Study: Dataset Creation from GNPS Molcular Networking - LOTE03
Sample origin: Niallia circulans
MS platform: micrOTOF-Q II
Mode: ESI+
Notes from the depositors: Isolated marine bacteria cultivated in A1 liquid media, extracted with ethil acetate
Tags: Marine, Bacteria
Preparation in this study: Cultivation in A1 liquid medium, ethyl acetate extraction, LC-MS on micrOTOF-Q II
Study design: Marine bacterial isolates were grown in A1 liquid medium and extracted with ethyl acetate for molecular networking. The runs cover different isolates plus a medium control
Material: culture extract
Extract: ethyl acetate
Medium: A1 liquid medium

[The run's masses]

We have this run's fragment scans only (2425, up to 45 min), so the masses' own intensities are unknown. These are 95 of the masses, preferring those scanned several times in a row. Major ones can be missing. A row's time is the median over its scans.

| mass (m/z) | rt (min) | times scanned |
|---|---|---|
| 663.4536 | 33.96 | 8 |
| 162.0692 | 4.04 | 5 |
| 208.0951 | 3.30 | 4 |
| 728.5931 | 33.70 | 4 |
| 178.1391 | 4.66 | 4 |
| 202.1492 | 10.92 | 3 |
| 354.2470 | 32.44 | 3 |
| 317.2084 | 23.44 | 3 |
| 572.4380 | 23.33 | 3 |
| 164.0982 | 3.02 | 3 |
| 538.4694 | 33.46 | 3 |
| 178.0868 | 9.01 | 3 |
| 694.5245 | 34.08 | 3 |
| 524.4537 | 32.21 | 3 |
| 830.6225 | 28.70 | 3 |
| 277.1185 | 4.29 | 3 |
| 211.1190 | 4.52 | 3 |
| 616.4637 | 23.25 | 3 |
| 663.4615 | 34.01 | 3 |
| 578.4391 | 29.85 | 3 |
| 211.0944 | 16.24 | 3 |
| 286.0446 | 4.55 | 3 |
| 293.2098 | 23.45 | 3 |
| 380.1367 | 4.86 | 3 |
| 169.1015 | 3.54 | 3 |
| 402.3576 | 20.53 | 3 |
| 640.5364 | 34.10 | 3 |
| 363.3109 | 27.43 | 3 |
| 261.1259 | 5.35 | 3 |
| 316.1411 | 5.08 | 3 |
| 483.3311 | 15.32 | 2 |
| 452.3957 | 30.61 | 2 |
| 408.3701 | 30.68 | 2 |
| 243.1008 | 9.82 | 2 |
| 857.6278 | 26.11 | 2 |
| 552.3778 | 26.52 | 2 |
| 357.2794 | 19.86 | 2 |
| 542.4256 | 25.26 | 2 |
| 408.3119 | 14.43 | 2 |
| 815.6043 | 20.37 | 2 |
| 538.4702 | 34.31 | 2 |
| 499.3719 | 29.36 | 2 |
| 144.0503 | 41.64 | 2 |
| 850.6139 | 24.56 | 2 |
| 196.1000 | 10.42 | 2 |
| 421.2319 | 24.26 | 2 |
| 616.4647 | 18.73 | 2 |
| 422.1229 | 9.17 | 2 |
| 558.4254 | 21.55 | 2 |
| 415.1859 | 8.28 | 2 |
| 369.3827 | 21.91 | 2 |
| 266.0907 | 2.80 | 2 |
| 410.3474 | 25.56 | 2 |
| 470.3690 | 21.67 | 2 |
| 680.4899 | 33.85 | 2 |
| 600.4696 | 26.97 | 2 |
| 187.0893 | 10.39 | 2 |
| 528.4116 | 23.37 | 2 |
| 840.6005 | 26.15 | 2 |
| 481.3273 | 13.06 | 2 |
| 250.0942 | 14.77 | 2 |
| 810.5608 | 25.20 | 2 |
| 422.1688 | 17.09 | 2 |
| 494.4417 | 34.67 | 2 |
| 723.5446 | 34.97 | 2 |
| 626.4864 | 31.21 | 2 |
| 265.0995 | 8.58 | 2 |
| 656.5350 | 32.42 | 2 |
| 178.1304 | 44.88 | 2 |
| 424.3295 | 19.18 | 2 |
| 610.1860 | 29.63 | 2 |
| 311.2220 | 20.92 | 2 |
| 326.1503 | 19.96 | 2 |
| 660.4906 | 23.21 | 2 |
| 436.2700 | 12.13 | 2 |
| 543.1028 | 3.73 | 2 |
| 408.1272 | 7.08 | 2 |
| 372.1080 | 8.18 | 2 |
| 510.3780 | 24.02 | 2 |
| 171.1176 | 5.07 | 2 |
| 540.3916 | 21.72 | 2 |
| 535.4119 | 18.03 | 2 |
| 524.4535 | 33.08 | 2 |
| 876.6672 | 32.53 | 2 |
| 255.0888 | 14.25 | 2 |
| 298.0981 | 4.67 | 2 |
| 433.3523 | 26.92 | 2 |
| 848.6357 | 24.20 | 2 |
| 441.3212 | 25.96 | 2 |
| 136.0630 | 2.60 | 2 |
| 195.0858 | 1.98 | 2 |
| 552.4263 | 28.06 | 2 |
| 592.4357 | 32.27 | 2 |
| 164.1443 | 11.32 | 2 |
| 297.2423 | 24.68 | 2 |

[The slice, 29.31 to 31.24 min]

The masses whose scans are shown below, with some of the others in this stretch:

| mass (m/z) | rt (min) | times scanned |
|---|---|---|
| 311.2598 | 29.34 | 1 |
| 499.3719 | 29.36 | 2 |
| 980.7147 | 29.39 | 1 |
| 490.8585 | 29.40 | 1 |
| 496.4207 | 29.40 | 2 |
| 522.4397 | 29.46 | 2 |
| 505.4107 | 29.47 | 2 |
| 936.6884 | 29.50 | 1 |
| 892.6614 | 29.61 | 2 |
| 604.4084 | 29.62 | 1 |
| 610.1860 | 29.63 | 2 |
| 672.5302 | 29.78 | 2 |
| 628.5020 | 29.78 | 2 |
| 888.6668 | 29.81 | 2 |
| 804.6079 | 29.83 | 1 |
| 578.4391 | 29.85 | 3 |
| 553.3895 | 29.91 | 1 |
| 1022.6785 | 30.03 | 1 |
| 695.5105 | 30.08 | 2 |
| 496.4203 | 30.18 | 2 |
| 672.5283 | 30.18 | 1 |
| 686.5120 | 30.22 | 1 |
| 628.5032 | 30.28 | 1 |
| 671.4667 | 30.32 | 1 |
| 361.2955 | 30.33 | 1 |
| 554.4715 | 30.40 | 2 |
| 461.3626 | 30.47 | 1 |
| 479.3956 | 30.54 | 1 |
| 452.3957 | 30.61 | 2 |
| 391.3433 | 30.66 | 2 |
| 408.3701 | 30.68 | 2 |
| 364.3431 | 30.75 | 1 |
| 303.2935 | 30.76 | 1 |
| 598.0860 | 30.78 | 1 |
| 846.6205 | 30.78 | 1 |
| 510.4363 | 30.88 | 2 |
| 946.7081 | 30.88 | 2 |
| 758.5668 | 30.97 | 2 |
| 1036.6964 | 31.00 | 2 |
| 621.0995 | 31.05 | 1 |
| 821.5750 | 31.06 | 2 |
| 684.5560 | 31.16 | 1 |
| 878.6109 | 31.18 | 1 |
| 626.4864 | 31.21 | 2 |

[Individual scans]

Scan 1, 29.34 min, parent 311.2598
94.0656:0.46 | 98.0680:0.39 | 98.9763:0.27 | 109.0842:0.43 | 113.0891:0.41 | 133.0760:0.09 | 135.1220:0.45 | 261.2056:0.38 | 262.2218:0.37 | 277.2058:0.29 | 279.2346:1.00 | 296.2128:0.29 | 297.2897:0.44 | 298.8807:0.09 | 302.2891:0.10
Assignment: Precursor loses CH4O to 279.2346. Fragments with one fitting formula: 94.0656 C6H8N+. No formula scored well. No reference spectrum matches.

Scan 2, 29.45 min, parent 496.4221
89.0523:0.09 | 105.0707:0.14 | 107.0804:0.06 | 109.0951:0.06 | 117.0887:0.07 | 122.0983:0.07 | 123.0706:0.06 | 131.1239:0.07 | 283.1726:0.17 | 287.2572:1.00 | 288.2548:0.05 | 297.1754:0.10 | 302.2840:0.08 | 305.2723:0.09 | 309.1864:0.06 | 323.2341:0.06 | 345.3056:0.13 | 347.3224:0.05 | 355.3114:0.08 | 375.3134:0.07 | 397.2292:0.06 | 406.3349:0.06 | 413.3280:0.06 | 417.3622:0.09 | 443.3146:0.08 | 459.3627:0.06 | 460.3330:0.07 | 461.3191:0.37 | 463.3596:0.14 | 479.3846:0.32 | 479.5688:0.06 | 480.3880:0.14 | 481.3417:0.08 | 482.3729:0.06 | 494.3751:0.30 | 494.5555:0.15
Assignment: Fragments with one fitting formula: 107.0804 C3H11N2O2+, 105.0707 C8H9+. No formula scored well. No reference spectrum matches.

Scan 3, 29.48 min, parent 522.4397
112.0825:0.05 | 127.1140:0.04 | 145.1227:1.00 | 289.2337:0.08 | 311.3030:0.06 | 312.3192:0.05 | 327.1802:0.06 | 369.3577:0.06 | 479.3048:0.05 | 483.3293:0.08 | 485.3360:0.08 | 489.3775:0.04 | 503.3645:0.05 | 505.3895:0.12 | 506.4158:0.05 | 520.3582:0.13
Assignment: [M+NH4]+ of C28H56O7; best candidate, uncertain: 1,6,11,16,21,26,31-heptaoxacyclopentatriacontane, C1CCOCCCCOCCCCOCCCCOCCCCOCCCCOCCCCOC1. This scan alone may not settle the call.
Assigned peaks: 145.1227 C8H17O2+
Chance of each structure for C28H56O7 [M+NH4]+: 1,6,11,16,21,26,31-heptaoxacyclopentatriacontane, C1CCOCCCCOCCCCOCCCCOCCCCOCCCCOCCCCOC1 0.54; none of these 0.46

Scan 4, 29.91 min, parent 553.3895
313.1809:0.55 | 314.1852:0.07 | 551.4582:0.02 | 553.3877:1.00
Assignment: Ion formula probably C30H58NaO5S+.
Assigned peaks: 553.3877 C30H58NaO5S+ precursor; 313.1809 C15H30NaO3S+
Chance of each structure for C30H58O5S [M+Na]+: Didodecyl 3,3'-sulphinylbispropionate, CCCCCCCCCCCCOC(=O)CC[S+]([O-])CCC(=O)OCCCCCCCCCCCC 0.37; none of these 0.63

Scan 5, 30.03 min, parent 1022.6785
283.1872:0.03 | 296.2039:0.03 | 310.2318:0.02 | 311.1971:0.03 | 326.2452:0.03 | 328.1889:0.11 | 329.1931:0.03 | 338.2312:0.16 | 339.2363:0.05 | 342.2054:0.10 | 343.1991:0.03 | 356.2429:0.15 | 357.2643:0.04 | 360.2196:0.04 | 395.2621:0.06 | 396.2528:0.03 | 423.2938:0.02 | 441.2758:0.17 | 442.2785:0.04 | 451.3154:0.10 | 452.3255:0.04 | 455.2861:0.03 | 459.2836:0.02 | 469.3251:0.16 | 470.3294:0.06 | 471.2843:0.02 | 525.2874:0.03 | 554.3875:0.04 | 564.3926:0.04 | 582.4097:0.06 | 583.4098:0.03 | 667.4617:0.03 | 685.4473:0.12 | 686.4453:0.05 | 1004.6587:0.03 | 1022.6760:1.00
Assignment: Ion C52H92N7O13+, likely [M+H]+ of C52H91N7O13; structure open. Likely class: Peptidomimetics.
Assigned peaks: 1022.6760 C52H92N7O13+ precursor; 1004.6587 C52H90N7O12+; 326.2452 C17H32N3O3+; 296.2039 C9H26N7O4+
Chance of each structure for C52H91N7O13 [M+H]+: CCC(C)C1NC(=O)C(CC(C)C)NC(=O)C(CC(=O)O)NC(=O)C(C(C)C)NC(=O)C(CC(C)C)NC(=O)C(CC(C)C)NC(=O)C(CCC(=O)O)NC(=O)CC(CCCCCCCCC(C)C)OC1=O 0.09; Surfactin B, CC(C)CCCCCCCCC1CC(=O)NC(CCC(=O)O)C(=O)NC(CC(C)C)C(=O)NC(CC(C)C)C(=O)NC(C(C)C)C(=O)NC(CC(=O)O)C(=O)NC(CC(C)C)C(=O)NC(CC(C)C)C(=O)O1 0.07; Surfactin, CCCCCCCCCCCC1CC(=O)NC(CCC(=O)O)C(=O)NC(CC(C)C)C(=O)NC(CC(C)C)C(=O)NC(C(C)C)C(=O)NC(CC(=O)O)C(=O)NC(CC(C)C)C(=O)NC(CC(C)C)C(=O)O1 0.03; none of these 0.81

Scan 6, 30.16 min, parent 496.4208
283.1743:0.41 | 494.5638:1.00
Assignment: Ion C26H58NO7+, likely [M+NH4]+ of C26H54O7; structure open. Some main peaks are unassigned, so the spectrum may be mixed.

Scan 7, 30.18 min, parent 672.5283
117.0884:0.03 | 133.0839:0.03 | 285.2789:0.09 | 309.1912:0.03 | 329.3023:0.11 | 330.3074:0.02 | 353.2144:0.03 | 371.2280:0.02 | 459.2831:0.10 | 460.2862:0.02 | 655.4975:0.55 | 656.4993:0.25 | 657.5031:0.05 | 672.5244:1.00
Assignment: Ion formula C34H74NO11+; adduct and structure open. Likely class: Organooxygen compounds.
Assigned peaks: 672.5244 C34H74NO11+ precursor; 655.4975 C34H71O11+; 459.2831 C20H43O11+; 371.2280 C16H35O9+; 309.1912 C14H29O7+; 285.2789 C18H37O2+

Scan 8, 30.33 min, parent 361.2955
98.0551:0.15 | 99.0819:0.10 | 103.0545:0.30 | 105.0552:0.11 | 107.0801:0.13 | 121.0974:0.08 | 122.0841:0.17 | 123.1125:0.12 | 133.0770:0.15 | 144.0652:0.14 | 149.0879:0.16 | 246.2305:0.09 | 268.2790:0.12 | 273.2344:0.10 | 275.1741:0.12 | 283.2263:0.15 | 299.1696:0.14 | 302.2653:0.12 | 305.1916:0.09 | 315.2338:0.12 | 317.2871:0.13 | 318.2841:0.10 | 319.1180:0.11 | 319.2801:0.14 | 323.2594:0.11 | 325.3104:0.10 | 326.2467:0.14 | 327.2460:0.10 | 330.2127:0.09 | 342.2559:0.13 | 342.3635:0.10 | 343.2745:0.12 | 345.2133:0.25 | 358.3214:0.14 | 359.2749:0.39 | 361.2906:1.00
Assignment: Fragments with one fitting formula: 105.0552 C4H9O3+, 103.0545 C8H7+. No formula scored well. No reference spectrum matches.

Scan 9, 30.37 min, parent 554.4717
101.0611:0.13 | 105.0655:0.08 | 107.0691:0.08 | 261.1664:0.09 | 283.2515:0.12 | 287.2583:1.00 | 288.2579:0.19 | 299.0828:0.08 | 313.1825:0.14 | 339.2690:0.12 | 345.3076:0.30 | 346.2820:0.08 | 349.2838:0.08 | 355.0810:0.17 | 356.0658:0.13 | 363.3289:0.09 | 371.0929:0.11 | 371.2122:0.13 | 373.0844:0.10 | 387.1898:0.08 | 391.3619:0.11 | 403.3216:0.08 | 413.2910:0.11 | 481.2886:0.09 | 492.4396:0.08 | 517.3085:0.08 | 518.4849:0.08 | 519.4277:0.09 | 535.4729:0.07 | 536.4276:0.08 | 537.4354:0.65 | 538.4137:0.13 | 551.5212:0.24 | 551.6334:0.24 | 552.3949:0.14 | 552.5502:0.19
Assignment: Fragments with one fitting formula: 105.0655 C3H9N2O2+, 101.0611 C5H9O2+. No formula scored well. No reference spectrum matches.

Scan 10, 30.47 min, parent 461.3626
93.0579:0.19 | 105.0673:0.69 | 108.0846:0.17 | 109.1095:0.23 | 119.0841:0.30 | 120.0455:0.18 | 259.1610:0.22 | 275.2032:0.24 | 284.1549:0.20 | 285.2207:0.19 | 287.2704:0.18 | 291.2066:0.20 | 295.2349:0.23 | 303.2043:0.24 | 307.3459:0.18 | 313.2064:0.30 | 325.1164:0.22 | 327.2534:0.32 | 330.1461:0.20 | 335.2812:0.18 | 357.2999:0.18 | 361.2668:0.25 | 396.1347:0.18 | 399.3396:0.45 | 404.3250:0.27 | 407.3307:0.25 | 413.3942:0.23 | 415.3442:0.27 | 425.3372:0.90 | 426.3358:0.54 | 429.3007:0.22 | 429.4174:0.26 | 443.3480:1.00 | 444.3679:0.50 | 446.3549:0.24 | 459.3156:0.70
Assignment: Ion formula probably C29H49O4+. Some main peaks are unassigned, so the spectrum may be mixed.

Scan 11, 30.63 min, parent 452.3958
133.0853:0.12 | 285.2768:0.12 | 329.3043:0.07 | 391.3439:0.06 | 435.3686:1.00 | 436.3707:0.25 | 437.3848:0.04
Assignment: Ion C24H54NO6+, likely [M+NH4]+ of C24H50O6; structure open. Likely class: Organooxygen compounds. This scan alone may not settle the call.
Assigned peaks: 435.3686 C24H51O6+; 391.3439 C22H47O5+
Chance of each structure for C24H50O6 [M+NH4]+: CCCCCCCCCCCCCCOCCOCCOCCOCCOCCO 0.35; none of these 0.65

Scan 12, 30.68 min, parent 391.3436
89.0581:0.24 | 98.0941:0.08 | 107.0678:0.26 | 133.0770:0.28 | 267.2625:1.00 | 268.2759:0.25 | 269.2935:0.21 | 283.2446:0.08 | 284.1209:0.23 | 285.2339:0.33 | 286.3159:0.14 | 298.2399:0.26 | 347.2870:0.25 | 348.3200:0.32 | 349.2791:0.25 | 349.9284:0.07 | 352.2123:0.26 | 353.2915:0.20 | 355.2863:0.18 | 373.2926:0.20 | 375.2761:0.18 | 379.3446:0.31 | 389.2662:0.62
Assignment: Ion formula probably C22H47O5+. This ion alone may not settle the call. Some main peaks are unassigned, so the spectrum may be mixed.

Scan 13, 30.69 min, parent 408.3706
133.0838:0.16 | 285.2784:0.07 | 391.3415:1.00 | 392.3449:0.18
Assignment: [M+NH4]+ of C22H46O5; a weak lead is 2-[2-[2-(2-tetradecoxyethoxy)ethoxy]ethoxy]ethanol, CCCCCCCCCCCCCCOCCOCCOCCOCCO or something close to it. Likely class: Organooxygen compounds.
Assigned peaks: 391.3415 C22H47O5+

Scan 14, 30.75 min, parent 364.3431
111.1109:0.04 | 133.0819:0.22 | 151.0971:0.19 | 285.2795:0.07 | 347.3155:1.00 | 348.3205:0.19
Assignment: Precursor loses NH3 to 347.3155. No formula scored well. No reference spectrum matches.

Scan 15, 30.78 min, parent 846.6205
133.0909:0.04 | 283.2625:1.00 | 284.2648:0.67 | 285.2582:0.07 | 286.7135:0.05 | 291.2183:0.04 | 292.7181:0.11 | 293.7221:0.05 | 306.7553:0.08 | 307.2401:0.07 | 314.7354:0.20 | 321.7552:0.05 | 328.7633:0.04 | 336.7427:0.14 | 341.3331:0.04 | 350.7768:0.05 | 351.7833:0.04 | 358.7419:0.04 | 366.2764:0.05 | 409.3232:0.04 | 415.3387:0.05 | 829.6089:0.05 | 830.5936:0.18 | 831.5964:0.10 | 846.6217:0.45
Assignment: Ion formula probably C46H89NO10P+.
Assigned peaks: 846.6217 C46H89NO10P+ precursor; 830.5936 C45H85NO10P+; 415.3387 C31H43+; 366.2764 C18H41NO4P+; 291.2183 C15H31O5+; 285.2582 C21H33+; 283.2625 C18H35O2+

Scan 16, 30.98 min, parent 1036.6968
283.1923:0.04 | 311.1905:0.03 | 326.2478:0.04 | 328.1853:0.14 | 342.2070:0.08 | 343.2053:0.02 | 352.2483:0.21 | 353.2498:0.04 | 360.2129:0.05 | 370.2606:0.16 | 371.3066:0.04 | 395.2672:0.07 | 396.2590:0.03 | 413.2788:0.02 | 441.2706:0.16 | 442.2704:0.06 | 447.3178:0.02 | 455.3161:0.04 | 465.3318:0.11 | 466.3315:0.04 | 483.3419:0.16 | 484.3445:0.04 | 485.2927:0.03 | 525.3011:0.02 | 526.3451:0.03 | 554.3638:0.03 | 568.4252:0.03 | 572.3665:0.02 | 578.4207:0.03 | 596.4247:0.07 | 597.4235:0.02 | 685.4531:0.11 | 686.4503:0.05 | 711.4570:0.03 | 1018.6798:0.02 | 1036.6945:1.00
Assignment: [M+H]+ of C53H93N7O13; a weak lead is Pumilacidin B, CC(C)CCCCCCCCCC1CC(=O)NC(CCC(=O)O)C(=O)NC(CC(C)C)C(=O)NC(CC(C)C)C(=O)NC(CC(C)C)C(=O)NC(CC(=O)O)C(=O)NC(CC(C)C)C(=O)NC(C(C)C)C(=O)O1 or something close to it.
Assigned peaks: 1036.6945 C53H94N7O13+ precursor; 1018.6798 C53H92N7O12+; 447.3178 C21H43N4O6+; 371.3066 C24H39N2O+; 342.2070 C21H28NO3+; 326.2478 C22H32NO+

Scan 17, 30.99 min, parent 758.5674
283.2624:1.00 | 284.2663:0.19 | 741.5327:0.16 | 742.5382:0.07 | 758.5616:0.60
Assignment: [M+NH4]+ of C38H76O13; a weak lead is CCCCCCCCCCCCCCCC(=O)OCCOCCOCCOCCOCCOCCOCCOCCOCCOCCOCCO or something close to it.
Assigned peaks: 758.5616 C38H80NO13+ precursor; 741.5327 C38H77O13+; 283.2624 C18H35O2+

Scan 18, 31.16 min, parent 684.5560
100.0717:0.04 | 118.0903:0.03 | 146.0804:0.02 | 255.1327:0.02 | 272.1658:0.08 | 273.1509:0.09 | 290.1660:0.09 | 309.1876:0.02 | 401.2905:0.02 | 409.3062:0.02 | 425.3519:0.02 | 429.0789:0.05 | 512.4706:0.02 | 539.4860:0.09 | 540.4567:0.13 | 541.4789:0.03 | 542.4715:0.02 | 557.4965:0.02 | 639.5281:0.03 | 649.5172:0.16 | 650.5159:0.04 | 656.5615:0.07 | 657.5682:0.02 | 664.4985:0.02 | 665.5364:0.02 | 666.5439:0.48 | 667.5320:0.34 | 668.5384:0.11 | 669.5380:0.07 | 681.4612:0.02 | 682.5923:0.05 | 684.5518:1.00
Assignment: Ion formula probably C43H74NO5+.
Assigned peaks: 684.5518 C43H74NO5+ precursor; 667.5320 C43H71O5+; 666.5439 C43H72NO4+; 656.5615 C42H74NO4+; 650.5159 C42H68NO4+; 649.5172 C43H69O4+; 541.4789 C40H61+; 539.4860 C37H63O2+; 512.4706 C31H62NO4+; 309.1876 C21H25O2+; 272.1658 C17H22NO2+

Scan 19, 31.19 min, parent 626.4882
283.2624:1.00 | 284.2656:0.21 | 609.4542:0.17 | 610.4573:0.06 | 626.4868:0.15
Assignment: [M+NH4]+ of C32H64O10; probably CCCCCCCCCCCCCCCC(=O)OCCOCCOCCOCCOCCOCCOCCOCCO or a near isomer.
Assigned peaks: 626.4868 C32H68NO10+ precursor; 609.4542 C32H65O10+; 283.2624 C18H35O2+

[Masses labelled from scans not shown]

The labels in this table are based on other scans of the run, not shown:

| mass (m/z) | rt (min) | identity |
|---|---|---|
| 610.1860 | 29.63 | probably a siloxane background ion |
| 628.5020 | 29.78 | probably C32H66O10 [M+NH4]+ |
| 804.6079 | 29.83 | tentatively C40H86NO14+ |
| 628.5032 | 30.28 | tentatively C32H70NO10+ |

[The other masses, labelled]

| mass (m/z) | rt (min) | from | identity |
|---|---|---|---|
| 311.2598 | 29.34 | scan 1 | unknown |
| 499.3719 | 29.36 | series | likely an ethoxylated polymer, in a series with steps of C2H4O |
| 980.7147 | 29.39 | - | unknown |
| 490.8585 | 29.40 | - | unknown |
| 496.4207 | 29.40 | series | likely an ethoxylated polymer, in a series with steps of C2H4O |
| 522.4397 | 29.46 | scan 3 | tentatively 1,6,11,16,21,26,31-heptaoxacyclopentatriacontane, C28H56O7 [M+NH4]+, usually a lab contaminant |
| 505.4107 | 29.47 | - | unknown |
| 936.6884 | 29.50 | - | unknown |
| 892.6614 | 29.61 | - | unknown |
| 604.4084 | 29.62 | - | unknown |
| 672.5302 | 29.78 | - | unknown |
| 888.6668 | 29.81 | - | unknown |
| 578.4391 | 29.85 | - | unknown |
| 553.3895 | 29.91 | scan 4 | tentatively C30H58NaO5S+ |
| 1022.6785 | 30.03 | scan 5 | probably C52H91N7O13 [M+H]+ |
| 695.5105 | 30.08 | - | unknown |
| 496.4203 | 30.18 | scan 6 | probably C26H54O7 [M+NH4]+ (the spectrum may be mixed), in a PEG-type series, so probably a contaminant |
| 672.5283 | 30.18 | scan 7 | C34H74NO11+ |
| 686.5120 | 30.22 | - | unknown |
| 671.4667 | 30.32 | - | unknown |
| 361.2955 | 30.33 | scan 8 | unknown |
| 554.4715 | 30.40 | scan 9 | unknown |
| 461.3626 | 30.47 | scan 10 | tentatively C29H49O4+ (the spectrum may be mixed) |
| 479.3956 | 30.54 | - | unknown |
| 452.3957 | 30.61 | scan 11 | probably C24H50O6 [M+NH4]+, in a PEG-type series, so probably a contaminant |
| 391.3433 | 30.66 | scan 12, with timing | probably [M+H]+ of the molecule that gives 408.3701 (C22H46O5), usually a lab contaminant |
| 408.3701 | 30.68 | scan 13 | tentatively 2-[2-[2-(2-tetradecoxyethoxy)ethoxy]ethoxy]ethanol or an isomer, C22H46O5 [M+NH4]+, usually a lab contaminant |
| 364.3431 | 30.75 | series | likely an ethoxylated polymer, in a series with steps of C2H4O |
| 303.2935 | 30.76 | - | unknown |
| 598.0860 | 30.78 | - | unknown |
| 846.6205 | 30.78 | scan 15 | tentatively C46H89NO10P+ |
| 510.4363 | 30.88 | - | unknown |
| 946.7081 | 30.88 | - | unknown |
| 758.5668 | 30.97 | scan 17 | tentatively CCCCCCCCCCCCCCCC(=O)OCCOCCOCCOCCOCCOCCOCCOCCOCCOCCOCCO or an isomer, C38H76O13 [M+NH4]+, usually a lab contaminant |
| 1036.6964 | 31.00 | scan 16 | tentatively Pumilacidin B or an isomer, C53H93N7O13 [M+H]+ |
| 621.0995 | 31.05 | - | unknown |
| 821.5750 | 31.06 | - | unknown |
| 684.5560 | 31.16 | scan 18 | tentatively C43H74NO5+ |
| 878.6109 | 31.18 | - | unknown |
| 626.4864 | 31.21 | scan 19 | likely CCCCCCCCCCCCCCCC(=O)OCCOCCOCCOCCOCCOCCOCCOCCO or an isomer, C32H64O10 [M+NH4]+, usually a lab contaminant |

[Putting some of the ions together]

- At 30.68 min, 2 masses probably come from one molecule, tentatively 2-[2-[2-(2-tetradecoxyethoxy)ethoxy]ethoxy]ethanol or an isomer (C22H46O5), usually a lab contaminant: 408.3701 [M+NH4]+ and 391.3433 [M+H]+.